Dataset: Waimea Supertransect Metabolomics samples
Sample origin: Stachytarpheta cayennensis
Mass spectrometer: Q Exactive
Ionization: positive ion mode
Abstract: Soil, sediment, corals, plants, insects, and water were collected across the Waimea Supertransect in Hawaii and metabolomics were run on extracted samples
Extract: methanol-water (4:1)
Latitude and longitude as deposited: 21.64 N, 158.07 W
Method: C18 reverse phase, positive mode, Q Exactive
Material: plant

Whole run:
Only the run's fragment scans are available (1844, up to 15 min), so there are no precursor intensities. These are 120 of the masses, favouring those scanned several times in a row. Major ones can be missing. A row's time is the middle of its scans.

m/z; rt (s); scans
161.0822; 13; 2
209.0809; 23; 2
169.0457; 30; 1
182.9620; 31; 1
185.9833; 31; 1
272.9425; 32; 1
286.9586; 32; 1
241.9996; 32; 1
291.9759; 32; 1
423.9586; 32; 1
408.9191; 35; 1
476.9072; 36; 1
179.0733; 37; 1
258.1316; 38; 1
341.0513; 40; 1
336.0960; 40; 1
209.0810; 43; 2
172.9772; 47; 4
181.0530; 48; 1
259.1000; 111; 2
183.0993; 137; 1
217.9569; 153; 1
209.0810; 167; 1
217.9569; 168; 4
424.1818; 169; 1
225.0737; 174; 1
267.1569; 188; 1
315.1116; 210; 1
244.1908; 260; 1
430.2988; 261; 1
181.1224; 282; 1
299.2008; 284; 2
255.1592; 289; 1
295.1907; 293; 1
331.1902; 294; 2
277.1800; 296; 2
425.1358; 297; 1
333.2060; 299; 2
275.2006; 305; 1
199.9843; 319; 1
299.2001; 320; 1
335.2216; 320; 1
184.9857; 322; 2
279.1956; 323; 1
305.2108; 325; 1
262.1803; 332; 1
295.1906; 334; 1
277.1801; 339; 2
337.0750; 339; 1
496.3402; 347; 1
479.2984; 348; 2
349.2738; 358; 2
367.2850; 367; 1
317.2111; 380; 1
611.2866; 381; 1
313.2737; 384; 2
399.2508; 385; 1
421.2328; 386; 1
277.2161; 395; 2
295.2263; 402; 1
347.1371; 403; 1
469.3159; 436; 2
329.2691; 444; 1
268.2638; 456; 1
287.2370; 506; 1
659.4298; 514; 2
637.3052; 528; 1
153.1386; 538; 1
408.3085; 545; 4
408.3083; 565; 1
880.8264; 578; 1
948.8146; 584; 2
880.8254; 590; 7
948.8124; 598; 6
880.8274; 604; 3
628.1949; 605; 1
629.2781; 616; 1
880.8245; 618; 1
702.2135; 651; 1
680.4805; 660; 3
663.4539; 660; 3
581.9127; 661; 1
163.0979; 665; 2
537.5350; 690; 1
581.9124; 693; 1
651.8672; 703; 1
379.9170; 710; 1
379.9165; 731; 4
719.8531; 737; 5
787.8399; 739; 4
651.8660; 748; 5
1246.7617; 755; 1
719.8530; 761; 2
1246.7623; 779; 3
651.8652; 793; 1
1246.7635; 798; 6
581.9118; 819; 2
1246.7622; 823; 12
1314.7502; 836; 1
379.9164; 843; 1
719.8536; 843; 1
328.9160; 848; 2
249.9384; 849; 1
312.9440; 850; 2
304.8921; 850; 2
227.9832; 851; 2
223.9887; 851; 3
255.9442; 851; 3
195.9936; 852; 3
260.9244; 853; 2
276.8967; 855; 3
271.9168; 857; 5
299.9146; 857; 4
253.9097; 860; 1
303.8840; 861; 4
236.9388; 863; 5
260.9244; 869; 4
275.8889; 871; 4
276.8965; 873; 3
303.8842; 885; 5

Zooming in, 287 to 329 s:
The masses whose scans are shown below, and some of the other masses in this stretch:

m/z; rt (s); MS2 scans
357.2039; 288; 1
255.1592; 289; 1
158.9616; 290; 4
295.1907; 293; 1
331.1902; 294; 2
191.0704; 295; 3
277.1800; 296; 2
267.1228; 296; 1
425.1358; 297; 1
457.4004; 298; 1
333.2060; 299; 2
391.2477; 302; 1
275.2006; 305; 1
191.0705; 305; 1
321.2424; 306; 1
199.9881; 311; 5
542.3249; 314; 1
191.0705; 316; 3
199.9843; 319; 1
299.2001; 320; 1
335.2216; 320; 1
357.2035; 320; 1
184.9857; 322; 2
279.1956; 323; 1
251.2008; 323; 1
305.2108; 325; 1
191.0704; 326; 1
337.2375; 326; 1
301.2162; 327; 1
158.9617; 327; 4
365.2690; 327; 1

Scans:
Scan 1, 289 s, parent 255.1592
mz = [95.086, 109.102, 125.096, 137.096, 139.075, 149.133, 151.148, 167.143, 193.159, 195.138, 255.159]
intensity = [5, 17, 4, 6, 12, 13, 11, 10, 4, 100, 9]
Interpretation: Ion formula C14H23O4+; adduct and structure open. Estimated probability 0.99.
Annotated peaks: m/z 255.159 C14H23O4+ precursor | m/z 195.138 C12H19O2+ | m/z 193.159 C13H21O+ | m/z 167.143 C11H19O+ | m/z 151.148 C11H19+ | m/z 149.133 C11H17+ | m/z 139.075 C8H11O2+ | m/z 137.096 C9H13O+ | m/z 125.096 C8H13O+ | m/z 109.102 C8H13+ | m/z 95.086 C7H11+

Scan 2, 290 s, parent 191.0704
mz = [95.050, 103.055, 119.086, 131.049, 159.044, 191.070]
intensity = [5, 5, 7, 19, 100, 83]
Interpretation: Ion formula C11H11O3+; adduct and structure open. Estimated probability 1.00.
Annotated peaks: m/z 191.070 C11H11O3+ precursor | m/z 159.044 C10H7O2+ | m/z 131.049 C9H7O+ | m/z 119.086 C9H11+ | m/z 103.055 C8H7+ | m/z 95.050 C6H7O+

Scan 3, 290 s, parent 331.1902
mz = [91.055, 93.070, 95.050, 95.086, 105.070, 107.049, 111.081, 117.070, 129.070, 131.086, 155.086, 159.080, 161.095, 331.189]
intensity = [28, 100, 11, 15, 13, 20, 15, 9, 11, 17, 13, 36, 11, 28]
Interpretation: Ion formula C20H27O4+; adduct and structure open. Estimated probability 1.00.
Annotated peaks: m/z 331.189 C20H27O4+ precursor | m/z 159.080 C11H11O+ | m/z 155.086 C12H11+ | m/z 131.086 C10H11+ | m/z 129.070 C10H9+ | m/z 117.070 C9H9+ | m/z 111.081 C7H11O+ | m/z 107.049 C7H7O+ | m/z 105.070 C8H9+ | m/z 95.086 C7H11+ | m/z 95.050 C6H7O+ | m/z 93.070 C7H9+ | m/z 91.055 C7H7+

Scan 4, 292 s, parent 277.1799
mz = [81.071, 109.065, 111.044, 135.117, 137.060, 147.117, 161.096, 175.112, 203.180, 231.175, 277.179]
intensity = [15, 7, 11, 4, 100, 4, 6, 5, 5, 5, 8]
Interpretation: Ion formula C17H25O3+; adduct and structure open. Estimated probability 1.00.
Annotated peaks: m/z 277.179 C17H25O3+ precursor | m/z 231.175 C16H23O+ | m/z 203.180 C15H23+ | m/z 175.112 C12H15O+ | m/z 161.096 C11H13O+ | m/z 147.117 C11H15+ | m/z 137.060 C8H9O2+ | m/z 135.117 C10H15+ | m/z 111.044 C6H7O2+ | m/z 109.065 C7H9O+ | m/z 81.071 C6H9+

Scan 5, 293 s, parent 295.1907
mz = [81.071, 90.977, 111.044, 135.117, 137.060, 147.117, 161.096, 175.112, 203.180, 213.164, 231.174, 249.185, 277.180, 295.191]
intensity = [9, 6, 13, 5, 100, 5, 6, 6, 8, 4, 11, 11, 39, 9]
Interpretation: Likely formula C17H26O4 ([M+H]+, ion C17H27O4+). Estimated probability 0.85.
Annotated peaks: m/z 295.191 C17H27O4+ precursor | m/z 277.180 C17H25O3+ | m/z 249.185 C16H25O2+ | m/z 231.174 C16H23O+ | m/z 213.164 C16H21+ | m/z 203.180 C15H23+ | m/z 175.112 C12H15O+ | m/z 161.096 C11H13O+ | m/z 147.117 C11H15+ | m/z 137.060 C8H9O2+ | m/z 135.117 C10H15+ | m/z 111.044 C6H7O2+ | m/z 81.071 C6H9+

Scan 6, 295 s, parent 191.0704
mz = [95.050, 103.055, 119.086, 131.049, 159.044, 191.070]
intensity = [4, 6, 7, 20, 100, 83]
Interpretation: Ion formula C11H11O3+; adduct and structure open. Estimated probability 1.00.
Annotated peaks: m/z 191.070 C11H11O3+ precursor | m/z 159.044 C10H7O2+ | m/z 131.049 C9H7O+ | m/z 119.086 C9H11+ | m/z 103.055 C8H7+ | m/z 95.050 C6H7O+

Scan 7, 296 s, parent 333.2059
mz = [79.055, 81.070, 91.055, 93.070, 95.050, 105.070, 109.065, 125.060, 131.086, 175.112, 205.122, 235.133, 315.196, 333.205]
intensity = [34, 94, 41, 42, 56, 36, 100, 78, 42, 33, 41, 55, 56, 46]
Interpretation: Ion formula C20H29O4+; adduct and structure open. Estimated probability 1.00.
Chance of each structure for C20H28O4 [M+H]+: PGB3 (LMFA03010141), CCC=CCC(O)C=CC1=C(CC=CCCCC(=O)O)C(=O)CC1 26% | Delta(12)-prostaglandin J3, CCC=CCC(O)CC=C1C(=O)C=CC1CC=CCCCC(=O)O 3% | none of these 71%
Annotated peaks: m/z 333.205 C20H29O4+ precursor | m/z 315.196 C20H27O3+ | m/z 235.133 C14H19O3+ | m/z 205.122 C13H17O2+ | m/z 175.112 C12H15O+ | m/z 131.086 C10H11+ | m/z 125.060 C7H9O2+ | m/z 109.065 C7H9O+ | m/z 105.070 C8H9+ | m/z 95.050 C6H7O+ | m/z 93.070 C7H9+ | m/z 91.055 C7H7+ | m/z 81.070 C6H9+ | m/z 79.055 C6H7+

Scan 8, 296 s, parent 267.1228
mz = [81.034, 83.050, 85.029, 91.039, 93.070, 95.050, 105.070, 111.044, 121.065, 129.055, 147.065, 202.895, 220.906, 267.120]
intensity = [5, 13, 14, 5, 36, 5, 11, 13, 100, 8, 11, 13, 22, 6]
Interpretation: Ion formula C14H19O5+; adduct and structure open. Estimated probability 1.00.
Chance of each structure for C14H20O6 [M+H-H2O]+: Cc1ccc(C2OC(CO)C(O)C(C(O)CO)O2)cc1 6% | Cc1ccc(C2OCC(O)C(C(O)C(O)CO)O2)cc1 6% | none of these 88%
Annotated peaks: m/z 147.065 C6H11O4+ | m/z 129.055 C6H9O3+ | m/z 121.065 C8H9O+ | m/z 111.044 C6H7O2+ | m/z 105.070 C8H9+ | m/z 95.050 C6H7O+ | m/z 93.070 C7H9+ | m/z 91.039 C3H7O3+ | m/z 85.029 C4H5O2+ | m/z 83.050 C5H7O+ | m/z 81.034 C5H5O+

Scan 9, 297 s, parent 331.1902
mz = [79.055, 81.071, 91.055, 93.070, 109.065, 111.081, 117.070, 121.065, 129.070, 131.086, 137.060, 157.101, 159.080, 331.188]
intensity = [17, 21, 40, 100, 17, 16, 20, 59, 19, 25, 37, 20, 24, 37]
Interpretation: Ion formula C20H27O4+; adduct and structure open. Estimated probability 1.00.
Annotated peaks: m/z 331.188 C20H27O4+ precursor | m/z 159.080 C11H11O+ | m/z 157.101 C12H13+ | m/z 137.060 C8H9O2+ | m/z 131.086 C10H11+ | m/z 129.070 C10H9+ | m/z 121.065 C8H9O+ | m/z 117.070 C9H9+ | m/z 111.081 C7H11O+ | m/z 109.065 C7H9O+ | m/z 93.070 C7H9+ | m/z 91.055 C7H7+ | m/z 81.071 C6H9+ | m/z 79.055 C6H7+

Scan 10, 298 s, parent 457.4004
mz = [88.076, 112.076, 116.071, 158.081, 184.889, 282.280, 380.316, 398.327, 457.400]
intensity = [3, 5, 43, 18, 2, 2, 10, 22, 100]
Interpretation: Ion formula C26H53N2O4+; adduct and structure open. Estimated probability 0.99.
Annotated peaks: m/z 457.400 C26H53N2O4+ precursor | m/z 398.327 C23H44NO4+ | m/z 380.316 C23H42NO3+ | m/z 282.280 C18H36NO+ | m/z 158.081 C7H12NO3+ | m/z 116.071 C5H10NO2+ | m/z 112.076 C6H10NO+ | m/z 88.076 C4H10NO+

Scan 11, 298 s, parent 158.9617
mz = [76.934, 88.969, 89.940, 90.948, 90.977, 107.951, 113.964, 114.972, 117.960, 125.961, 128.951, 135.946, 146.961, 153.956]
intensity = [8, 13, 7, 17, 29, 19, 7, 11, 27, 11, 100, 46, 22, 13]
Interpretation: Reads as salt cluster ion. Estimated probability 0.80.

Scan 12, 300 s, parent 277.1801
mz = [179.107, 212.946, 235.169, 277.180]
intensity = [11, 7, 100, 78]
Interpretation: Elutes with scan 5, and together they fit one molecule, C17H26O4, as [M+H]+ there and [M+H-H2O]+ here. The ion is then C17H25O3+.
Annotated peaks: m/z 277.180 C17H25O3+ precursor | m/z 235.169 C15H23O2+ | m/z 179.107 C11H15O2+

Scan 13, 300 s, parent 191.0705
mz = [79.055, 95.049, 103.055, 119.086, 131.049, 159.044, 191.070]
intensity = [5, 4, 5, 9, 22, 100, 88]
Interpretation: Ion formula C11H11O3+; adduct and structure open. Estimated probability 1.00.
Annotated peaks: m/z 191.070 C11H11O3+ precursor | m/z 159.044 C10H7O2+ | m/z 131.049 C9H7O+ | m/z 119.086 C9H11+ | m/z 103.055 C8H7+ | m/z 95.049 C6H7O+ | m/z 79.055 C6H7+

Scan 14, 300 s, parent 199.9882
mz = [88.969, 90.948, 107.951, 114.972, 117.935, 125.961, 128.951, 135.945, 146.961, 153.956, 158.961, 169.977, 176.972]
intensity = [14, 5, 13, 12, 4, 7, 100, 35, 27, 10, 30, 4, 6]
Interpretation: Reads as inorganic or metal-containing ion. Estimated probability 0.80.

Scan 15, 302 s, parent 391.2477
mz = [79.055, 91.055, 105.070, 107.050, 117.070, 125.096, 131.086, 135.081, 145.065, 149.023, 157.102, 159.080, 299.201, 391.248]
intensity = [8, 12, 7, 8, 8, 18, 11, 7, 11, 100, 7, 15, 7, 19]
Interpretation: Tentative composition C23H35O5+. Estimated probability 0.84.
Chance of each structure: 2-glyceryl-15-deoxy-Delta(12,14)-prostaglandin J2, CCCCCC=CC=C1C(=O)C=CC1CC=CCCCC(=O)OC(CO)CO as [M+H]+ 10% | CCCCCC(C=CC1C=CC(=O)C1CC=CCCCC(=O)OC)OC(C)=O as [M+H]+ 9% | CCCCCC(O)C=CC1C(=O)C=CC1CC=CCCCC(=O)OCC(O)CO as [M+H-H2O]+ 3% | CCCCCC(O)C=CC1C=CC(=O)C1CC=CCCCC(=O)OC(CO)CO as [M+H-H2O]+ 3% | none of these 75%
Annotated peaks: m/z 391.248 C23H35O5+ precursor | m/z 299.201 C20H27O2+ | m/z 159.080 C11H11O+ | m/z 157.102 C12H13+ | m/z 149.023 C8H5O3+ | m/z 145.065 C10H9O+ | m/z 135.081 C9H11O+ | m/z 131.086 C10H11+ | m/z 125.096 C8H13O+ | m/z 117.070 C9H9+ | m/z 107.050 C7H7O+ | m/z 105.070 C8H9+ | m/z 91.055 C7H7+ | m/z 79.055 C6H7+

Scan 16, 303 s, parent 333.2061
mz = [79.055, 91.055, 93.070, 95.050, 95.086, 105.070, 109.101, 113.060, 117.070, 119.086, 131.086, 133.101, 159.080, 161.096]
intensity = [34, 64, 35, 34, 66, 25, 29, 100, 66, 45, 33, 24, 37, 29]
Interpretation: Level 3: related to the [M+H]+ ion of 4-Androsten-11beta-ol-3,17-dione, CC12CC(O)C3C(CC=C4CC(=O)CCC43C)C1CCC2=O, with +CH2O (+30.0106 Da). That gives C20H28O4 ([M+H]+). The formula is firmer than the structure.
Annotated peaks: m/z 161.096 C11H13O+ | m/z 159.080 C11H11O+ | m/z 133.101 C10H13+ | m/z 131.086 C10H11+ | m/z 119.086 C9H11+ | m/z 117.070 C9H9+ | m/z 113.060 C6H9O2+ | m/z 109.101 C8H13+ | m/z 105.070 C8H9+ | m/z 95.086 C7H11+ | m/z 95.050 C6H7O+ | m/z 93.070 C7H9+ | m/z 91.055 C7H7+ | m/z 79.055 C6H7+

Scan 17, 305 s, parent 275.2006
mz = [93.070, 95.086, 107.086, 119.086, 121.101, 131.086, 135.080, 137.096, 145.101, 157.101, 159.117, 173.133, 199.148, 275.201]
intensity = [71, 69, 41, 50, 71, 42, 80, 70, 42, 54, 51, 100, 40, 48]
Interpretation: Ion formula C18H27O2+; adduct and structure open. Estimated probability 1.00. Likely class: Prenol lipids.
Annotated peaks: m/z 275.201 C18H27O2+ precursor | m/z 199.148 C15H19+ | m/z 173.133 C13H17+ | m/z 159.117 C12H15+ | m/z 157.101 C12H13+ | m/z 145.101 C11H13+ | m/z 137.096 C9H13O+ | m/z 135.080 C9H11O+ | m/z 131.086 C10H11+ | m/z 121.101 C9H13+ | m/z 119.086 C9H11+ | m/z 107.086 C8H11+ | m/z 95.086 C7H11+ | m/z 93.070 C7H9+

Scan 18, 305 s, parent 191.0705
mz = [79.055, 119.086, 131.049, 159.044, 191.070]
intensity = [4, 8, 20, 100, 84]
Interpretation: Ion formula C11H11O3+; adduct and structure open. Estimated probability 1.00.
Annotated peaks: m/z 191.070 C11H11O3+ precursor | m/z 159.044 C10H7O2+ | m/z 131.049 C9H7O+ | m/z 119.086 C9H11+ | m/z 79.055 C6H7+

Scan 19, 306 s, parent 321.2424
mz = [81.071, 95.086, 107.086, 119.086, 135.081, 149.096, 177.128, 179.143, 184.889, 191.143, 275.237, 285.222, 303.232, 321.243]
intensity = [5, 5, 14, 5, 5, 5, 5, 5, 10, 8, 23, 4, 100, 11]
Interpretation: Tentatively 12,15-Epoxy-13,14-dimethyloctadeca-12,14,16-trienoic acid, CC=Cc1oc(CCCCCCCCCCC(=O)O)c(C)c1C or a related isomer (C20H32O3, [M+H]+). Estimated probability 0.56.
Annotated peaks: m/z 321.243 C20H33O3+ precursor | m/z 303.232 C20H31O2+ | m/z 285.222 C20H29O+ | m/z 275.237 C19H31O+ | m/z 191.143 C13H19O+ | m/z 179.143 C12H19O+ | m/z 177.128 C12H17O+ | m/z 149.096 C10H13O+ | m/z 135.081 C9H11O+ | m/z 119.086 C9H11+ | m/z 107.086 C8H11+ | m/z 95.086 C7H11+ | m/z 81.071 C6H9+

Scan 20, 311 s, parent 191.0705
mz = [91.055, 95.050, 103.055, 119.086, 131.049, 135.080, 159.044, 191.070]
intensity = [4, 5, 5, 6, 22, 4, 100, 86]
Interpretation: Ion formula C11H11O3+; adduct and structure open. Estimated probability 1.00.
Annotated peaks: m/z 191.070 C11H11O3+ precursor | m/z 159.044 C10H7O2+ | m/z 135.080 C9H11O+ | m/z 131.049 C9H7O+ | m/z 119.086 C9H11+ | m/z 103.055 C8H7+ | m/z 95.050 C6H7O+ | m/z 91.055 C7H7+

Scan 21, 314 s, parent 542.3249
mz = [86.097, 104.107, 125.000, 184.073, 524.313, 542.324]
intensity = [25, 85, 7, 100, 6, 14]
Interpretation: lysophosphatidylcholine; LPC 20:5; C28H48NO7P; [M+H]+.
Annotated peaks: m/z 542.324 C28H49NO7P+ precursor | m/z 184.073 C5H15NO4P+ | m/z 125.000 C2H6O4P+ | m/z 104.107 C5H14NO+ | m/z 86.097 C5H12N+

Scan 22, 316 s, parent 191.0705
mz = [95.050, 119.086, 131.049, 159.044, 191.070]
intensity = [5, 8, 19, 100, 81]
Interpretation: Ion formula C11H11O3+; adduct and structure open. Estimated probability 1.00.
Annotated peaks: m/z 191.070 C11H11O3+ precursor | m/z 159.044 C10H7O2+ | m/z 131.049 C9H7O+ | m/z 119.086 C9H11+ | m/z 95.050 C6H7O+

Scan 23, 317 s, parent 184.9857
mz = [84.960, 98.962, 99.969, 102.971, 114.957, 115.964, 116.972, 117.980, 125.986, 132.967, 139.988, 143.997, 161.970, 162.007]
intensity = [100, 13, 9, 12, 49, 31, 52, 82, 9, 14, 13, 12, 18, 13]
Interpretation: Reads as inorganic or metal-containing ion. Estimated probability 0.80.

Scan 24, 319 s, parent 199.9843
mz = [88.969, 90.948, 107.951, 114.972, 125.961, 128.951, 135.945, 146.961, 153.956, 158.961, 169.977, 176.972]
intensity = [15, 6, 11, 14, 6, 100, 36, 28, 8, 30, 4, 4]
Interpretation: Reads as inorganic or metal-containing ion. Estimated probability 0.80.

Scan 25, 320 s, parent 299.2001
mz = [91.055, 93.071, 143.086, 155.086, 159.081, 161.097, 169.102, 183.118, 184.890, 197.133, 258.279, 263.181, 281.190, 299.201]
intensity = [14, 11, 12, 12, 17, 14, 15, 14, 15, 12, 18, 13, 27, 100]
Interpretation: Ion formula C20H27O2+; adduct and structure open. Estimated probability 1.00.
Annotated peaks: m/z 299.201 C20H27O2+ precursor | m/z 281.190 C20H25O+ | m/z 263.181 C20H23+ | m/z 197.133 C15H17+ | m/z 183.118 C14H15+ | m/z 169.102 C13H13+ | m/z 161.097 C11H13O+ | m/z 159.081 C11H11O+ | m/z 155.086 C12H11+ | m/z 143.086 C11H11+ | m/z 93.071 C7H9+ | m/z 91.055 C7H7+

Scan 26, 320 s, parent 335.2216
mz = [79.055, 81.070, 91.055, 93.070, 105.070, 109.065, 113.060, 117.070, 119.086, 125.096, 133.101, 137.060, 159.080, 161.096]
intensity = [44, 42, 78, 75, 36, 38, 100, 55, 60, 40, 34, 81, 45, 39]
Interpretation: Ion formula C20H31O4+; adduct and structure open. This scan alone may not settle the call. Estimated probability 0.94.
Annotated peaks: m/z 161.096 C11H13O+ | m/z 159.080 C11H11O+ | m/z 137.060 C8H9O2+ | m/z 133.101 C10H13+ | m/z 125.096 C8H13O+ | m/z 119.086 C9H11+ | m/z 117.070 C9H9+ | m/z 113.060 C6H9O2+ | m/z 109.065 C7H9O+ | m/z 105.070 C8H9+ | m/z 93.070 C7H9+ | m/z 91.055 C7H7+ | m/z 81.070 C6H9+ | m/z 79.055 C6H7+

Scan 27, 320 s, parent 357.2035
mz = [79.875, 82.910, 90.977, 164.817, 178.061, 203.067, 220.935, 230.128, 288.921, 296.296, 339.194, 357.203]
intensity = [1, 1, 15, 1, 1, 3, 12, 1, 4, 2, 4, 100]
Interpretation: Tentative composition C20H30NaO4+.

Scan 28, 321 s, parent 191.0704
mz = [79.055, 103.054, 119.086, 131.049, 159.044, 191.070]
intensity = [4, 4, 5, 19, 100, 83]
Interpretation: Ion formula C11H11O3+; adduct and structure open. Estimated probability 1.00.
Annotated peaks: m/z 191.070 C11H11O3+ precursor | m/z 159.044 C10H7O2+ | m/z 131.049 C9H7O+ | m/z 119.086 C9H11+ | m/z 103.054 C8H7+ | m/z 79.055 C6H7+

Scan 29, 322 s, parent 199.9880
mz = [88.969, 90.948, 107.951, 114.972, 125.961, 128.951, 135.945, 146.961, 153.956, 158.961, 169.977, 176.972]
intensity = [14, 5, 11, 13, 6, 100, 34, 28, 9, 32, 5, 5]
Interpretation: Reads as inorganic or metal-containing ion. Estimated probability 0.80.

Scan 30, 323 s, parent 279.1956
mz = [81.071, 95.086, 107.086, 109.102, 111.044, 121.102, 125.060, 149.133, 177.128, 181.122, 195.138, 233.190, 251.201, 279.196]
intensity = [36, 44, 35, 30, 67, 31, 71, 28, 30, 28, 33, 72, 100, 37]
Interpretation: Ion formula C17H27O3+; adduct and structure open. Estimated probability 0.96.
Annotated peaks: m/z 279.196 C17H27O3+ precursor | m/z 251.201 C16H27O2+ | m/z 233.190 C16H25O+ | m/z 195.138 C12H19O2+ | m/z 181.122 C11H17O2+ | m/z 177.128 C12H17O+ | m/z 149.133 C11H17+ | m/z 125.060 C7H9O2+ | m/z 121.102 C9H13+ | m/z 111.044 C6H7O2+ | m/z 109.102 C8H13+ | m/z 107.086 C8H11+ | m/z 95.086 C7H11+ | m/z 81.071 C6H9+

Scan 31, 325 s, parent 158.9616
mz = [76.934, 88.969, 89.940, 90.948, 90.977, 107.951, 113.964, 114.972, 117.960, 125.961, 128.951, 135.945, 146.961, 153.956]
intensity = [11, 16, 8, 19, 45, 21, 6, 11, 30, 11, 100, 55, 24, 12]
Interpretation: Reads as salt cluster ion. Estimated probability 0.80.

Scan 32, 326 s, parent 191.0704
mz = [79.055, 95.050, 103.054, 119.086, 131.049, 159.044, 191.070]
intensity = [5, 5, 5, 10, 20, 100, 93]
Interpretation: Ion formula C11H11O3+; adduct and structure open. Estimated probability 1.00.
Annotated peaks: m/z 191.070 C11H11O3+ precursor | m/z 159.044 C10H7O2+ | m/z 131.049 C9H7O+ | m/z 119.086 C9H11+ | m/z 103.054 C8H7+ | m/z 95.050 C6H7O+ | m/z 79.055 C6H7+

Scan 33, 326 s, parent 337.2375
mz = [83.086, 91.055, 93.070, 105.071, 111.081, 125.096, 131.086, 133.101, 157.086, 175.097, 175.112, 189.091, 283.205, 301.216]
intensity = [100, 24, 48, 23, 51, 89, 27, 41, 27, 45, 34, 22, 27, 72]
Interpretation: Ion formula C20H33O4+; adduct and structure open. Estimated probability 1.00.
Annotated peaks: m/z 301.216 C20H29O2+ | m/z 283.205 C20H27O+ | m/z 175.112 C12H15O+ | m/z 175.097 C8H15O4+ | m/z 157.086 C8H13O3+ | m/z 133.101 C10H13+ | m/z 131.086 C10H11+ | m/z 125.096 C8H13O+ | m/z 111.081 C7H11O+ | m/z 105.071 C8H9+ | m/z 93.070 C7H9+ | m/z 91.055 C7H7+ | m/z 83.086 C6H11+

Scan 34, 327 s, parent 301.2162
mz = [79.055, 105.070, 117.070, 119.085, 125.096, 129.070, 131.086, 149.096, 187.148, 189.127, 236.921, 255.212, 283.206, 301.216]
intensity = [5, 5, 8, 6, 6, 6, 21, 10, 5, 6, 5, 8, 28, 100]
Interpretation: Ion formula C20H29O2+; adduct and structure open. Estimated probability 1.00.
Annotated peaks: m/z 301.216 C20H29O2+ precursor | m/z 283.206 C20H27O+ | m/z 255.212 C19H27+ | m/z 189.127 C13H17O+ | m/z 187.148 C14H19+ | m/z 149.096 C10H13O+ | m/z 131.086 C10H11+ | m/z 129.070 C10H9+ | m/z 125.096 C8H13O+ | m/z 119.085 C9H11+ | m/z 117.070 C9H9+ | m/z 105.070 C8H9+ | m/z 79.055 C6H7+

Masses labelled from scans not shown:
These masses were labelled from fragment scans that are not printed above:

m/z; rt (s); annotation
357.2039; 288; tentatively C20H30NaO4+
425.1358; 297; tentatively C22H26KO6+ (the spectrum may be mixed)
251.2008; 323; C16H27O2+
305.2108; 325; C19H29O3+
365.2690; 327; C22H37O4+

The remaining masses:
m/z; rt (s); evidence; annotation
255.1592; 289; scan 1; C14H23O4+
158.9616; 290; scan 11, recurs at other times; probably a salt cluster ion (perhaps background, or a peak's tail)
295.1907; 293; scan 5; probably C17H26O4 [M+H]+
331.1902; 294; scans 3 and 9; C20H27O4+
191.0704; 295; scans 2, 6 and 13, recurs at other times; C11H11O3+ (perhaps background, or a peak's tail)
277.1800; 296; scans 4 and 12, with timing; probably [M+H-H2O]+ of the molecule that gives 295.1907 (C17H26O4)
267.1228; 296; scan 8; C14H19O5+
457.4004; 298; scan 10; C26H53N2O4+
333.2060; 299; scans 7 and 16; probably C20H28O4 [M+H]+
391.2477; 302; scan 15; tentatively C23H35O5+
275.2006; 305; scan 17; C18H27O2+
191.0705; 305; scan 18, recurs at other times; C11H11O3+ (perhaps background, or a peak's tail)
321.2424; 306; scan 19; tentatively 12,15-Epoxy-13,14-dimethyloctadeca-12,14,16-trienoic acid or an isomer, C20H32O3 [M+H]+
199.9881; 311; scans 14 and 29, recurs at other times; probably an inorganic or metal-containing ion (perhaps background, or a peak's tail)
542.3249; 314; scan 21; LPC 20:5, C28H48NO7P [M+H]+
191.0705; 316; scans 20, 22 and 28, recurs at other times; C11H11O3+ (perhaps background, or a peak's tail)
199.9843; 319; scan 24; probably an inorganic or metal-containing ion
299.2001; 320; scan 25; C20H27O2+
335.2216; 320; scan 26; probably C20H31O4+
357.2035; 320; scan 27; tentatively C20H30NaO4+
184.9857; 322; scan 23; probably an inorganic or metal-containing ion
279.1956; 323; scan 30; C17H27O3+
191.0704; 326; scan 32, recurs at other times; C11H11O3+ (perhaps background, or a peak's tail)
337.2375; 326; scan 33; C20H33O4+
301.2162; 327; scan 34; C20H29O2+
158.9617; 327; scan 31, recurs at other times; probably a salt cluster ion (perhaps background, or a peak's tail)

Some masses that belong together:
- At 293 s, 2 masses probably come from one molecule, C17H26O4: 295.1907 [M+H]+ and 277.1800 [M+H-H2O]+.